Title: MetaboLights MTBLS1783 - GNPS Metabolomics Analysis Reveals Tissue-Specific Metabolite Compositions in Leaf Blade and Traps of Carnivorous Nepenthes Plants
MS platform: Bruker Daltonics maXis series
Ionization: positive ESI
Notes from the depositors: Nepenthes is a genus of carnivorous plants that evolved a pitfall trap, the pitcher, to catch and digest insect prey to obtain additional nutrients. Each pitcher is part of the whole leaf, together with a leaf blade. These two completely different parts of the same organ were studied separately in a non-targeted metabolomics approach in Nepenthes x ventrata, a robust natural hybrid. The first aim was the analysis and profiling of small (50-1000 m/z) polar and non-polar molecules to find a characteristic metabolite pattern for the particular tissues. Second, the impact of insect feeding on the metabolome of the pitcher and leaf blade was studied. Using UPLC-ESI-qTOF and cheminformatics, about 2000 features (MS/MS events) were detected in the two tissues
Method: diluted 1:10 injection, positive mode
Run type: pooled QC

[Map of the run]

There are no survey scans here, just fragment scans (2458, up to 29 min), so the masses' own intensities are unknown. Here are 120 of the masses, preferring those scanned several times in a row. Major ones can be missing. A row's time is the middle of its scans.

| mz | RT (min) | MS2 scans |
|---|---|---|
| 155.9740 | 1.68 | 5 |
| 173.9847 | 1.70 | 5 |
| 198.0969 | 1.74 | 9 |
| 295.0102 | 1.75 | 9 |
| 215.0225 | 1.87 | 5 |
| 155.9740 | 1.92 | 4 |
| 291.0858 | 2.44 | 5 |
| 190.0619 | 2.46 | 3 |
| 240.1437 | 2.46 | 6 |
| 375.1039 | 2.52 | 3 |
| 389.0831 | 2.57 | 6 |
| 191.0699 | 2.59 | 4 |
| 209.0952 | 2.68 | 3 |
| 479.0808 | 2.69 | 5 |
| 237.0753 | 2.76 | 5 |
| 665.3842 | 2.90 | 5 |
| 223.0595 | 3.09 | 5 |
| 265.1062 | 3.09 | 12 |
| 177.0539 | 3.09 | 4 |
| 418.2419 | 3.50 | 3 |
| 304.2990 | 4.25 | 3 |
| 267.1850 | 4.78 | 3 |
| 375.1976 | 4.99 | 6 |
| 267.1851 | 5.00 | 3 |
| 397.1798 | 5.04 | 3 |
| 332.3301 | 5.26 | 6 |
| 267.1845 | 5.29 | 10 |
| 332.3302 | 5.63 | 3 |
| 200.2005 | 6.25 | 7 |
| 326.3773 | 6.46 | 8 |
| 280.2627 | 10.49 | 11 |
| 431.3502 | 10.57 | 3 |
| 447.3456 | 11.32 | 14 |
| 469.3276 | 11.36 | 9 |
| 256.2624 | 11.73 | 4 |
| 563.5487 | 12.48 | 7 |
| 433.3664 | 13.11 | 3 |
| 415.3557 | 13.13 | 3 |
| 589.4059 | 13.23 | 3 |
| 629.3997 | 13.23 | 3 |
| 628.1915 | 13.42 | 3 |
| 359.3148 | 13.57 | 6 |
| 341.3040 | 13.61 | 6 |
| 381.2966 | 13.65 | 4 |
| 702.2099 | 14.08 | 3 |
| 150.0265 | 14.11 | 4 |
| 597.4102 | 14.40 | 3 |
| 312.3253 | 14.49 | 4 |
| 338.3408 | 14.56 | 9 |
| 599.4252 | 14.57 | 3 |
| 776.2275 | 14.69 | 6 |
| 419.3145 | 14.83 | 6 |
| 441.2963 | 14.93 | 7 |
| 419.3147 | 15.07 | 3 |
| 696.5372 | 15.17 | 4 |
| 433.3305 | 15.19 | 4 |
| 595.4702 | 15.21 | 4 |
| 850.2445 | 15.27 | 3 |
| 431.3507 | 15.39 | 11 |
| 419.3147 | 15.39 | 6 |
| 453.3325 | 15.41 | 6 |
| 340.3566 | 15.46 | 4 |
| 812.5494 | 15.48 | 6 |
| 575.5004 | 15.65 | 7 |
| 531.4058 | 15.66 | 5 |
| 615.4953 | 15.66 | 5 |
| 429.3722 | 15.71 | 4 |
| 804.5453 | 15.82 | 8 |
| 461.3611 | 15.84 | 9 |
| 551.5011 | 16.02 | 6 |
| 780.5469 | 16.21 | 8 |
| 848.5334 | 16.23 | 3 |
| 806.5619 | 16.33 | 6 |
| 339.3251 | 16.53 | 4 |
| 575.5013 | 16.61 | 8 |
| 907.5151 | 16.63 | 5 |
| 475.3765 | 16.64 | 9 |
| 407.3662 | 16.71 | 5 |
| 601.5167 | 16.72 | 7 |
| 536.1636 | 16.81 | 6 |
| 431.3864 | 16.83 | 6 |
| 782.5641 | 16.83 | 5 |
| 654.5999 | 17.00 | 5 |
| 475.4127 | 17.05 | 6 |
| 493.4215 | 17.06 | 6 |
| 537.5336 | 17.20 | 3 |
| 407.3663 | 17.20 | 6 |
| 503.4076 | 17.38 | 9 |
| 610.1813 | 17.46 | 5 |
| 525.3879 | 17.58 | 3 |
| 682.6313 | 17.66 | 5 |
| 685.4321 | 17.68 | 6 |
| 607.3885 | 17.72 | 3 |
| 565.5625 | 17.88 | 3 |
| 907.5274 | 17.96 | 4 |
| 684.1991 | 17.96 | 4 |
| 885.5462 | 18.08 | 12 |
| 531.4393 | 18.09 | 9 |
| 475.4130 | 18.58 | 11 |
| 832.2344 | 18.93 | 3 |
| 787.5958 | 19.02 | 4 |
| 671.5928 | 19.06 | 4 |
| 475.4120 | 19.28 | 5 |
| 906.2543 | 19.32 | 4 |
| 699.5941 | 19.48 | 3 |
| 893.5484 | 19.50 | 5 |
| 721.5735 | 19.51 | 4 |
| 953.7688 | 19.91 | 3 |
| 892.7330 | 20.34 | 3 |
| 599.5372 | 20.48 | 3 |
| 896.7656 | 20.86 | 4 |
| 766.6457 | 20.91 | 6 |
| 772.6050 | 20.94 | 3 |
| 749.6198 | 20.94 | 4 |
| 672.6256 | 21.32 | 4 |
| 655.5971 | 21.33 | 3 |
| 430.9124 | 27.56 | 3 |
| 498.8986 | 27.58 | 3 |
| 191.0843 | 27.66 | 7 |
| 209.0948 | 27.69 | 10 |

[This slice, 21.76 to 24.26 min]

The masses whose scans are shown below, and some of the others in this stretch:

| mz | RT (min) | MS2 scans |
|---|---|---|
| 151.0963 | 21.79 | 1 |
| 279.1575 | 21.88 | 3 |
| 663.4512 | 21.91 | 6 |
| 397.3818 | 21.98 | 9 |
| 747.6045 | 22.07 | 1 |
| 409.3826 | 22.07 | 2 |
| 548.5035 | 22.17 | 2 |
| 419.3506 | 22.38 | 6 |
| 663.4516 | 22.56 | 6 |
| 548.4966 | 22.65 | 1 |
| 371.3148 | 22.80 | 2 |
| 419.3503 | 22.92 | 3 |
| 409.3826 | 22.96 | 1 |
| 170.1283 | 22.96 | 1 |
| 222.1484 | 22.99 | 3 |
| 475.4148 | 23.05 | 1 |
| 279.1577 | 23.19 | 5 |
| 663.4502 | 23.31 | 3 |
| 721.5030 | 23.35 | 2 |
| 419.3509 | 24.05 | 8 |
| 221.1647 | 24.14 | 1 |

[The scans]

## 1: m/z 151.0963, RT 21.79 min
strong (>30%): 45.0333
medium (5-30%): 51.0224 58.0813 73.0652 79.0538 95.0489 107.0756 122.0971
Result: Likely formula C6H14O4 ([M+H]+, ion C6H15O4+).
Assigned peaks:
  79.0538 C6H7+
  73.0652 C4H9O+ (loss of C2H6O3)
  51.0224 C4H3+
  45.0333 C2H5O+

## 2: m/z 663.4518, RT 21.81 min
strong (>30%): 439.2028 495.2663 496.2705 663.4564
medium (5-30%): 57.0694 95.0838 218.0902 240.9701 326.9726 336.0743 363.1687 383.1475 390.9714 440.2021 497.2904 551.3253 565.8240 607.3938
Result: Likely formula C42H63O4P ([M+H]+, ion C42H64O4P+). Likely class: Organic phosphoric acids and derivatives.
Possible structures for C42H63O4P [M+H]+ (probability):
  Tris(2,4-di-tert-butylphenyl)phosphate, CC(C)(C)c1ccc(OP(=O)(Oc2ccc(C(C)(C)C)cc2C(C)(C)C)Oc2ccc(C(C)(C)C)cc2C(C)(C)C)c(C(C)(C)C)c1 32%
  tris(2,6-ditert-butylphenyl) phosphate, CC(C)(C)c1cccc(C(C)(C)C)c1OP(=O)(Oc1c(C(C)(C)C)cccc1C(C)(C)C)Oc1c(C(C)(C)C)cccc1C(C)(C)C 8%
  tris(2,3-ditert-butylphenyl) phosphate, CC(C)(C)c1cccc(OP(=O)(Oc2cccc(C(C)(C)C)c2C(C)(C)C)Oc2cccc(C(C)(C)C)c2C(C)(C)C)c1C(C)(C)C 6%
  tris(2,5-ditert-butylphenyl) phosphate, CC(C)(C)c1ccc(C(C)(C)C)c(OP(=O)(Oc2cc(C(C)(C)C)ccc2C(C)(C)C)Oc2cc(C(C)(C)C)ccc2C(C)(C)C)c1 5%
  not listed 49%
Assigned peaks:
  663.4564 C42H64O4P+ (precursor)
  607.3938 C38H56O4P+ (loss of C4H8)
  551.3253 C34H48O4P+
  495.2663 C30H40O4P+
  439.2028 C26H32O4P+
  57.0694 C4H9+

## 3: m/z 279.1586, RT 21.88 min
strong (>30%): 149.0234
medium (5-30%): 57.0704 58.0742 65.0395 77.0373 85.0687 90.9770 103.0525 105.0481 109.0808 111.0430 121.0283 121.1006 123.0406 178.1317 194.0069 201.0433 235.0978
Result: Likely formula C16H22O4 ([M+H]+, ion C16H23O4+). Likely class: Benzene and substituted derivatives.
Possible structures for C16H22O4 [M+H]+ (probability):
  Dibutyl phthalate, CCCCOC(=O)c1ccccc1C(=O)OCCCC 17%
  Butyl isobutyl phthalate, CCCCOC(=O)c1ccccc1C(=O)OCC(C)C 5%
  Diisobutyl phthalate, CC(C)COC(=O)c1ccccc1C(=O)OCC(C)C 4%
  Octyl hydrogen phthalate, CCCCCCCCOC(=O)c1ccccc1C(=O)O 3%
  not listed 71%
Assigned peaks:
  149.0234 C8H5O3+
  121.1006 C9H13+
  121.0283 C7H5O2+
  111.0430 C6H7O2+
  65.0395 C5H5+
  57.0704 C4H9+

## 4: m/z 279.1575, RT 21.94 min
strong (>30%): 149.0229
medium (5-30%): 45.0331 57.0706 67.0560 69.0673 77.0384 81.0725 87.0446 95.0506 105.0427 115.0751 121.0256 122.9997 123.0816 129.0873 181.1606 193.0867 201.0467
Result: Likely formula C16H22O4 ([M+H]+, ion C16H23O4+). Likely class: Benzene and substituted derivatives.
Possible structures for C16H22O4 [M+H]+ (probability):
  Dibutyl phthalate, CCCCOC(=O)c1ccccc1C(=O)OCCCC 26%
  Diisobutyl phthalate, CC(C)COC(=O)c1ccccc1C(=O)OCC(C)C 5%
  not listed 69%
Assigned peaks:
  193.0867 C11H13O3+ (loss of C5H10O)
  149.0229 C8H5O3+
  115.0751 C6H11O2+
  87.0446 C4H7O2+
  77.0384 C6H5+
  57.0706 C4H9+
  45.0331 C2H5O+

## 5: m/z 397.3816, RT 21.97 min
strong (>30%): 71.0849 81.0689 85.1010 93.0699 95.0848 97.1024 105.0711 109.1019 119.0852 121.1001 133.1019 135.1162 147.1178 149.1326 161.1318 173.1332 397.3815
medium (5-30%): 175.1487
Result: Ion formula C29H49+; adduct and structure open. Likely class: Steroids and steroid derivatives.
Possible structures (probability):
  CCC(CCC(C)C1CCC2C3C=CC4=CCCCC4(C)C3CCC12C)C(C)C as [M+H]+ 7%
  CC(C)C(C)CCC(C)C1CCC2C1(C)CCC1C3(C)CCC(O)CC3=CCC12C as [M+H-H2O]+ 6%
  CCCC(CCC(C)C1CCC2C1CCC1C2CC=C2CC(O)CCC21C)C(C)C as [M+H-H2O]+ 5%
  CC(C)C(C)CCC(C)C1CCC2C3=CCC4C(C)C(O)CCC4(C)C3CCC21C as [M+H-H2O]+ 4%
  not listed 78%
Assigned peaks:
  397.3815 C29H49+ (precursor)
  175.1487 C13H19+
  173.1332 C13H17+
  161.1318 C12H17+
  149.1326 C11H17+
  135.1162 C10H15+
  133.1019 C10H13+
  121.1001 C9H13+
  119.0852 C9H11+
  109.1019 C8H13+
  95.0848 C7H11+
  93.0699 C7H9+
  85.1010 C6H13+
  81.0689 C6H9+
  71.0849 C5H11+

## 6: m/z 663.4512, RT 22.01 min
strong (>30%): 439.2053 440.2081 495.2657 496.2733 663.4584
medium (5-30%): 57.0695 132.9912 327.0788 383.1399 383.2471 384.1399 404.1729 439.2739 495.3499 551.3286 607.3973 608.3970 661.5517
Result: Level 3: C42H63O4P | [M+H]+ | Tris(2,4-di-tert-butylphenyl)phosphate or isomer | CC(C)(C)c1ccc(OP(=O)(Oc2ccc(C(C)(C)C)cc2C(C)(C)C)Oc2ccc(C(C)(C)C)cc2C(C)(C)C)c(C(C)(C)C)c1. (Organic phosphoric acids and derivatives).
Assigned peaks:
  663.4584 C42H64O4P+ (precursor)
  551.3286 C34H48O4P+
  496.2733 C30H41O4P+•
  495.2657 C30H40O4P+
  439.2053 C26H32O4P+
  383.1399 C22H24O4P+

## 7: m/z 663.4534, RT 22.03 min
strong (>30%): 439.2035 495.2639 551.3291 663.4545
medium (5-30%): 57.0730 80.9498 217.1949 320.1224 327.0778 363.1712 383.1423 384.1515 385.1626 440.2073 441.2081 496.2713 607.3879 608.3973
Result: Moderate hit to Tris(2,4-di-tert-butylphenyl)phosphate, CC(C)(C)c1ccc(OP(=O)(Oc2ccc(C(C)(C)C)cc2C(C)(C)C)Oc2ccc(C(C)(C)C)cc2C(C)(C)C)c(C(C)(C)C)c1; C42H63O4P as [M+H]+. The formula is firmer than the structure. Belongs to Organic acids and derivatives > Organic phosphoric acids and derivatives.
Assigned peaks:
  663.4545 C42H64O4P+ (precursor)
  608.3973 C38H57O4P+•
  607.3879 C38H56O4P+ (loss of C4H8)
  551.3291 C34H48O4P+
  496.2713 C30H41O4P+•
  495.2639 C30H40O4P+
  439.2035 C26H32O4P+
  383.1423 C22H24O4P+
  327.0778 C18H16O4P+

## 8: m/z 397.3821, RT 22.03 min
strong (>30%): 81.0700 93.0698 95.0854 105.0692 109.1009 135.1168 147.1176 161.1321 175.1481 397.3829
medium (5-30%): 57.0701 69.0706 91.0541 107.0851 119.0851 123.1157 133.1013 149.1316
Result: Ion formula C29H49+; adduct and structure open. Likely class: Steroids and steroid derivatives.
Possible structures for C29H52O2 [M+H-2H2O]+ (probability):
  CCC(CCC(C)C1CCC2C3CCC4CC(O)CCC4(C)C3CC(O)C12C)C(C)C 6%
  Stigmastane-3,6-diol, CCC(CCC(C)C1CCC2C3CC(O)C4CC(O)CCC4(C)C3CCC12C)C(C)C 5%
  not listed 89%
Assigned peaks:
  397.3829 C29H49+ (precursor)
  175.1481 C13H19+
  161.1321 C12H17+
  149.1316 C11H17+
  147.1176 C11H15+
  135.1168 C10H15+
  133.1013 C10H13+
  123.1157 C9H15+
  119.0851 C9H11+
  109.1009 C8H13+
  107.0851 C8H11+
  105.0692 C8H9+
  95.0854 C7H11+
  93.0698 C7H9+
  91.0541 C7H7+
  81.0700 C6H9+
  69.0706 C5H9+
  57.0701 C4H9+

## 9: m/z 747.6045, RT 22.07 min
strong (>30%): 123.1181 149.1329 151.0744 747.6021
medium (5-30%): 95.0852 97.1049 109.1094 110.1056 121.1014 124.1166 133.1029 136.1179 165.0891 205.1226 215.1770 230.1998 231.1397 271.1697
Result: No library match. No formula scored well. Fragments with one fitting formula: 149.1329 C11H17+, 121.1014 C9H13+, 95.0852 C7H11+.

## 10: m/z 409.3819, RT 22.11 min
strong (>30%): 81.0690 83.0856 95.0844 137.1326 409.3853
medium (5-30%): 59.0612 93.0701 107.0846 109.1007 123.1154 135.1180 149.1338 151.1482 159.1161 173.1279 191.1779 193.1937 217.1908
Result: Ion formula C30H49+; adduct and structure open.
Assigned peaks:
  409.3853 C30H49+ (precursor)
  193.1937 C14H25+
  159.1161 C12H15+
  151.1482 C11H19+
  137.1326 C10H17+
  109.1007 C8H13+
  107.0846 C8H11+
  95.0844 C7H11+
  93.0701 C7H9+
  83.0856 C6H11+
  81.0690 C6H9+

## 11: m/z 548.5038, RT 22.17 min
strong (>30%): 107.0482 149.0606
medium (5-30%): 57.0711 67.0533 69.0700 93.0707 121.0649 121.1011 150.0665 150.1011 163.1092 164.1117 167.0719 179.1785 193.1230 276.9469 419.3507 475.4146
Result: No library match. No formula scored well. Fragments with one fitting formula: 121.1011 C9H13+, 121.0649 C8H9O+, 93.0707 C7H9+, 69.0700 C5H9+, 67.0533 C5H7+.

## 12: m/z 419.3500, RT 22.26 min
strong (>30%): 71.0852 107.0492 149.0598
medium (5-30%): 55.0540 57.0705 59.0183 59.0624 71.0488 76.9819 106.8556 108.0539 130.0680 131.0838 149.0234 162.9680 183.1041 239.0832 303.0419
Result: Ion formula C27H47O3+; adduct and structure open.
Possible structures for C27H46O3 [M+H]+ (probability):
  octadecyl 3-(4-hydroxyphenyl)propanoate, CCCCCCCCCCCCCCCCCCOC(=O)CCc1ccc(O)cc1 19%
  nonadecyl 2-(4-hydroxyphenyl)acetate, CCCCCCCCCCCCCCCCCCCOC(=O)Cc1ccc(O)cc1 6%
  3-(4-octadecoxyphenyl)propanoic acid, CCCCCCCCCCCCCCCCCCOc1ccc(CCC(=O)O)cc1 6%
  3-(4-hydroxyphenyl)propyl octadecanoate, CCCCCCCCCCCCCCCCCC(=O)OCCCc1ccc(O)cc1 5%
  not listed 64%
Assigned peaks:
  149.0598 C9H9O2+
  107.0492 C7H7O+
  71.0852 C5H11+
  71.0488 C4H7O+
  57.0705 C4H9+
  55.0540 C4H7+

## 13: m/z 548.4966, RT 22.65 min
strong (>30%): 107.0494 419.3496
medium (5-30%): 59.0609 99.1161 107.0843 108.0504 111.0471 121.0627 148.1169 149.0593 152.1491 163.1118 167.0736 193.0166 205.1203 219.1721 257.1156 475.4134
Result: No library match. No formula scored well. Fragments with one fitting formula: 107.0494 C7H7O+, 99.1161 C7H15+, 59.0609 C2H7N2+.

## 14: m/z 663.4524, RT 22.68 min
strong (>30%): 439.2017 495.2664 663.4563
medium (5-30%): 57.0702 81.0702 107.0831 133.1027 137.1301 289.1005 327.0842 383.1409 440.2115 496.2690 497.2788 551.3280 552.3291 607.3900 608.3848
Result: Level 3: C42H63O4P | [M+H]+ | Tris(2,4-di-tert-butylphenyl)phosphate or isomer | c1(C(C)(C)C)cc(C(C)(C)C)ccc1OP(=O)(Oc1ccc(C(C)(C)C)cc1C(C)(C)C)Oc1ccc(C(C)(C)C)cc1C(C)(C)C.
Assigned peaks:
  663.4563 C42H64O4P+ (precursor)
  607.3900 C38H56O4P+ (loss of C4H8)
  551.3280 C34H48O4P+
  497.2788 C30H42O4P+
  495.2664 C30H40O4P+
  440.2115 C26H33O4P+•
  439.2017 C26H32O4P+
  383.1409 C22H24O4P+

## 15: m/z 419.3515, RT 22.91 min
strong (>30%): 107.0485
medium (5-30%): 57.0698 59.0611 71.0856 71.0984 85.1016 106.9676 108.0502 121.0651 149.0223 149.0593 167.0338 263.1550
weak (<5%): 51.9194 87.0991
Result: Likely formula C27H46O3 ([M+H]+, ion C27H47O3+).
Possible structures for C27H46O3 [M+H]+ (probability):
  octadecyl 3-(4-hydroxyphenyl)propanoate, CCCCCCCCCCCCCCCCCCOC(=O)CCc1ccc(O)cc1 54%
  3-(4-octadecoxyphenyl)propanoic acid, CCCCCCCCCCCCCCCCCCOc1ccc(CCC(=O)O)cc1 5%
  not listed 41%
Assigned peaks:
  149.0593 C9H9O2+
  121.0651 C8H9O+
  107.0485 C7H7O+
  85.1016 C6H13+
  71.0856 C5H11+
  57.0698 C4H9+

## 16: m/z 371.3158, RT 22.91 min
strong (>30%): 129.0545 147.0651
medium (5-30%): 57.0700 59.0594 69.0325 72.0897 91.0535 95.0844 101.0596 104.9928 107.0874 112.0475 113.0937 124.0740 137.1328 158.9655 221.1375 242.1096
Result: Ion formula C22H43O4+; adduct and structure open.
Assigned peaks:
  147.0651 C6H11O4+
  137.1328 C10H17+
  129.0545 C6H9O3+
  101.0596 C5H9O2+
  95.0844 C7H11+
  91.0535 C7H7+
  69.0325 C4H5O+
  57.0700 C4H9+

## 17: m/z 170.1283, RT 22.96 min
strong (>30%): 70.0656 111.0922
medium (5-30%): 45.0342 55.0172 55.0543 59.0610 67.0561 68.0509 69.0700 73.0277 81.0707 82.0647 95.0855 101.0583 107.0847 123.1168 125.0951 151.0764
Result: Likely formula C8H15N3O ([M+H]+, ion C8H16N3O+).
Possible structures for C8H15N3O [M+H]+ (probability):
  1-(3-amino-3,8-diazabicyclo[3.2.1]octan-8-yl)ethanone, CC(=O)N1C2CCC1CN(N)C2 13%
  (2,4-dimethylpent-1-en-3-ylideneamino)urea, C=C(C)C(=NNC(N)=O)C(C)C 3%
  not listed 84%
Assigned peaks:
  111.0922 C6H11N2+ (loss of C2H5NO)
  95.0855 C7H11+ (loss of CH5N3O)
  82.0647 C5H8N+ (loss of C3H8N2O)
  81.0707 C6H9+ (loss of C2H7N3O)
  70.0656 C4H8N+
  69.0700 C5H9+
  59.0610 C2H7N2+
  55.0543 C4H7+
  55.0172 C3H3O+
  45.0342 C2H5O+

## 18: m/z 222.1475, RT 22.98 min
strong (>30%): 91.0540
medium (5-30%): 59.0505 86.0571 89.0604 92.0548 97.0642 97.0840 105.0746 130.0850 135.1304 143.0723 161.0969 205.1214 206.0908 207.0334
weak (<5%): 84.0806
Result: Ion formula C13H20NO2+; adduct and structure open. Likely class: Benzene and substituted derivatives.
Assigned peaks:
  205.1214 C13H17O2+ (loss of NH3)
  161.0969 C11H13O+ (loss of C2H7NO)
  143.0723 C10H9N+•
  97.0642 C6H9O+
  91.0540 C7H7+
  84.0806 C5H10N+

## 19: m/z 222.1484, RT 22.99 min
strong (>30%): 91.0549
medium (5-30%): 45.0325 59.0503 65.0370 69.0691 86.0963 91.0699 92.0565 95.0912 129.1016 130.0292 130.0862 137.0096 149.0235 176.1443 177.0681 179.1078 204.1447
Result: Ion formula C13H20NO2+; adduct and structure open.
Assigned peaks:
  176.1443 C12H18N+ (loss of CH2O2)
  130.0862 C6H12NO2+ (loss of C7H8)
  91.0549 C7H7+
  86.0963 C5H12N+
  69.0691 C5H9+
  45.0325 C2H5O+

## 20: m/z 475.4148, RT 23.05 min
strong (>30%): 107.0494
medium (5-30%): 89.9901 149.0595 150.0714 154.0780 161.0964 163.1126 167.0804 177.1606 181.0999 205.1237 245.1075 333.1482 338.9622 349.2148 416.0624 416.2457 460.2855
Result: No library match. Ranked ion formulas (unconfirmed): C31H55O3+, score 0.52. The first would be C31H54O3 as [M+H]+. If C31H55O3+: assigned ions: 181.0999 C14H13+, 161.0964 C11H13O+, 149.0595 C9H9O2+, 107.0494 C7H7O+.

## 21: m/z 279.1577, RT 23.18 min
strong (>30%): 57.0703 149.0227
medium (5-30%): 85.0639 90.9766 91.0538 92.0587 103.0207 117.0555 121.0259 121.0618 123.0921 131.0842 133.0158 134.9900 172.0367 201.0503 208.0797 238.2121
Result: Likely formula C16H22O4 ([M+H]+, ion C16H23O4+). Likely class: Benzene and substituted derivatives.
Possible structures for C16H22O4 [M+H]+ (probability):
  Dibutyl phthalate, CCCCOC(=O)c1ccccc1C(=O)OCCCC 15%
  O=C1CCC2(CC1)OOC1(O2)C2CC3CC(C2)CC1C3 13%
  Diisobutyl phthalate, CC(C)COC(=O)c1ccccc1C(=O)OCC(C)C 10%
  Butyl isobutyl phthalate, CCCCOC(=O)c1ccccc1C(=O)OCC(C)C 5%
  not listed 57%
Assigned peaks:
  149.0227 C8H5O3+
  91.0538 C7H7+
  85.0639 C5H9O+
  57.0703 C4H9+

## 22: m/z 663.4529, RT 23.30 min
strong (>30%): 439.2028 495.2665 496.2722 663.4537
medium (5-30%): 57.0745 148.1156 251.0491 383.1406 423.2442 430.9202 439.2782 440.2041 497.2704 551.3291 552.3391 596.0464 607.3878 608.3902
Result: Likely formula C42H63O4P ([M+H]+, ion C42H64O4P+). Likely class: Organic phosphoric acids and derivatives.
Possible structures for C42H63O4P [M+H]+ (probability):
  Tris(2,4-di-tert-butylphenyl)phosphate, CC(C)(C)c1ccc(OP(=O)(Oc2ccc(C(C)(C)C)cc2C(C)(C)C)Oc2ccc(C(C)(C)C)cc2C(C)(C)C)c(C(C)(C)C)c1 35%
  tris(2,6-ditert-butylphenyl) phosphate, CC(C)(C)c1cccc(C(C)(C)C)c1OP(=O)(Oc1c(C(C)(C)C)cccc1C(C)(C)C)Oc1c(C(C)(C)C)cccc1C(C)(C)C 6%
  tris(2,3-ditert-butylphenyl) phosphate, CC(C)(C)c1cccc(OP(=O)(Oc2cccc(C(C)(C)C)c2C(C)(C)C)Oc2cccc(C(C)(C)C)c2C(C)(C)C)c1C(C)(C)C 6%
  tris(2,5-ditert-butylphenyl) phosphate, CC(C)(C)c1ccc(C(C)(C)C)c(OP(=O)(Oc2cc(C(C)(C)C)ccc2C(C)(C)C)Oc2cc(C(C)(C)C)ccc2C(C)(C)C)c1 5%
  not listed 48%
Assigned peaks:
  663.4537 C42H64O4P+ (precursor)
  607.3878 C38H56O4P+ (loss of C4H8)
  552.3391 C34H49O4P+•
  551.3291 C34H48O4P+
  495.2665 C30H40O4P+
  439.2028 C26H32O4P+
  383.1406 C22H24O4P+

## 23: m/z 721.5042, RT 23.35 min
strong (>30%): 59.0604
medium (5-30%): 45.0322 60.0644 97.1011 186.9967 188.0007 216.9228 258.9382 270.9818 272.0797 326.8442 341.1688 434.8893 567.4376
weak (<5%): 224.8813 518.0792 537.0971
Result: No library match. No formula scored well. Fragments with one fitting formula: 97.1011 C7H13+, 59.0604 C2H7N2+.

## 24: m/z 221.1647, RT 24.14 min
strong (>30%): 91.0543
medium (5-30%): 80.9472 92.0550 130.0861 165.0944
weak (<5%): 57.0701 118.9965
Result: Ion formula probably C13H21N2O+. The call may need more than this one scan.
Assigned peaks:
  91.0543 C7H7+
  57.0701 C4H9+

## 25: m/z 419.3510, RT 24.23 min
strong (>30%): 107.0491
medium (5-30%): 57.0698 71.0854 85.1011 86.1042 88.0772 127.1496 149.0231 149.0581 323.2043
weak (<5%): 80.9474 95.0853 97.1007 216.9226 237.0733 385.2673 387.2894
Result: Likely formula C27H46O3 ([M+H]+, ion C27H47O3+). A better scan would help confirm this.
Possible structures for C27H46O3 [M+H]+ (probability):
  octadecyl 3-(4-hydroxyphenyl)propanoate, CCCCCCCCCCCCCCCCCCOC(=O)CCc1ccc(O)cc1 30%
  3-(4-octadecoxyphenyl)propanoic acid, CCCCCCCCCCCCCCCCCCOc1ccc(CCC(=O)O)cc1 3%
  not listed 67%
Assigned peaks:
  107.0491 C7H7O+
  97.1007 C7H13+
  95.0853 C7H11+
  85.1011 C6H13+
  71.0854 C5H11+
  57.0698 C4H9+

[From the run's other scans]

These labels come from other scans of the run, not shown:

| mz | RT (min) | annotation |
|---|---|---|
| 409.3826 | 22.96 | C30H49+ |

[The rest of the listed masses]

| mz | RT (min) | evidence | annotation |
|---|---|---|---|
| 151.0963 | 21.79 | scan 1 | probably C6H14O4 [M+H]+ |
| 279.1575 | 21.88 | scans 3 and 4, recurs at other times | probably C16H22O4 [M+H]+ (perhaps background, or a peak's tail) |
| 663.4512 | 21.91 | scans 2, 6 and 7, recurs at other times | tentatively Tris(2,4-di-tert-butylphenyl)phosphate or an isomer, C42H63O4P [M+H]+, usually a lab contaminant (perhaps background, or a peak's tail) |
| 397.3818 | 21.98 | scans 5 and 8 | C29H49+ |
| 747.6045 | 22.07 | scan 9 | unlabelled |
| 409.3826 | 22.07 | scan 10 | C30H49+ |
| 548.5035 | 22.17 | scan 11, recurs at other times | unlabelled (perhaps background, or a peak's tail) |
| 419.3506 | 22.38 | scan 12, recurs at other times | C27H47O3+ (perhaps background, or a peak's tail) |
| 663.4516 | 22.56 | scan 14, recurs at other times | tentatively Tris(2,4-di-tert-butylphenyl)phosphate or an isomer, C42H63O4P [M+H]+, usually a lab contaminant (perhaps background, or a peak's tail) |
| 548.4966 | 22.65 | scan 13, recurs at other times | unlabelled (perhaps background, or a peak's tail) |
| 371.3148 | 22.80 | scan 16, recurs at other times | C22H43O4+ (perhaps background, or a peak's tail) |
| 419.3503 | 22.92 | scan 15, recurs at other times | probably C27H46O3 [M+H]+ (perhaps background, or a peak's tail) |
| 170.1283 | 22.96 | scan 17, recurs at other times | probably C8H15N3O [M+H]+ (perhaps background, or a peak's tail) |
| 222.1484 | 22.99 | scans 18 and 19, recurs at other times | C13H20NO2+ (perhaps background, or a peak's tail) |
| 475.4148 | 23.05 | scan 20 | unlabelled |
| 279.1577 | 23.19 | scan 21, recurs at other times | probably C16H22O4 [M+H]+ (perhaps background, or a peak's tail) |
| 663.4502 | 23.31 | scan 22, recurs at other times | probably C42H63O4P [M+H]+ (perhaps background, or a peak's tail) |
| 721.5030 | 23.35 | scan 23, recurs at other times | unlabelled (perhaps background, or a peak's tail) |
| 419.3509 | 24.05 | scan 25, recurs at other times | probably C27H46O3 [M+H]+ (perhaps background, or a peak's tail) |
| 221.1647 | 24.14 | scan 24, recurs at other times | tentatively C13H21N2O+ (perhaps background, or a peak's tail) |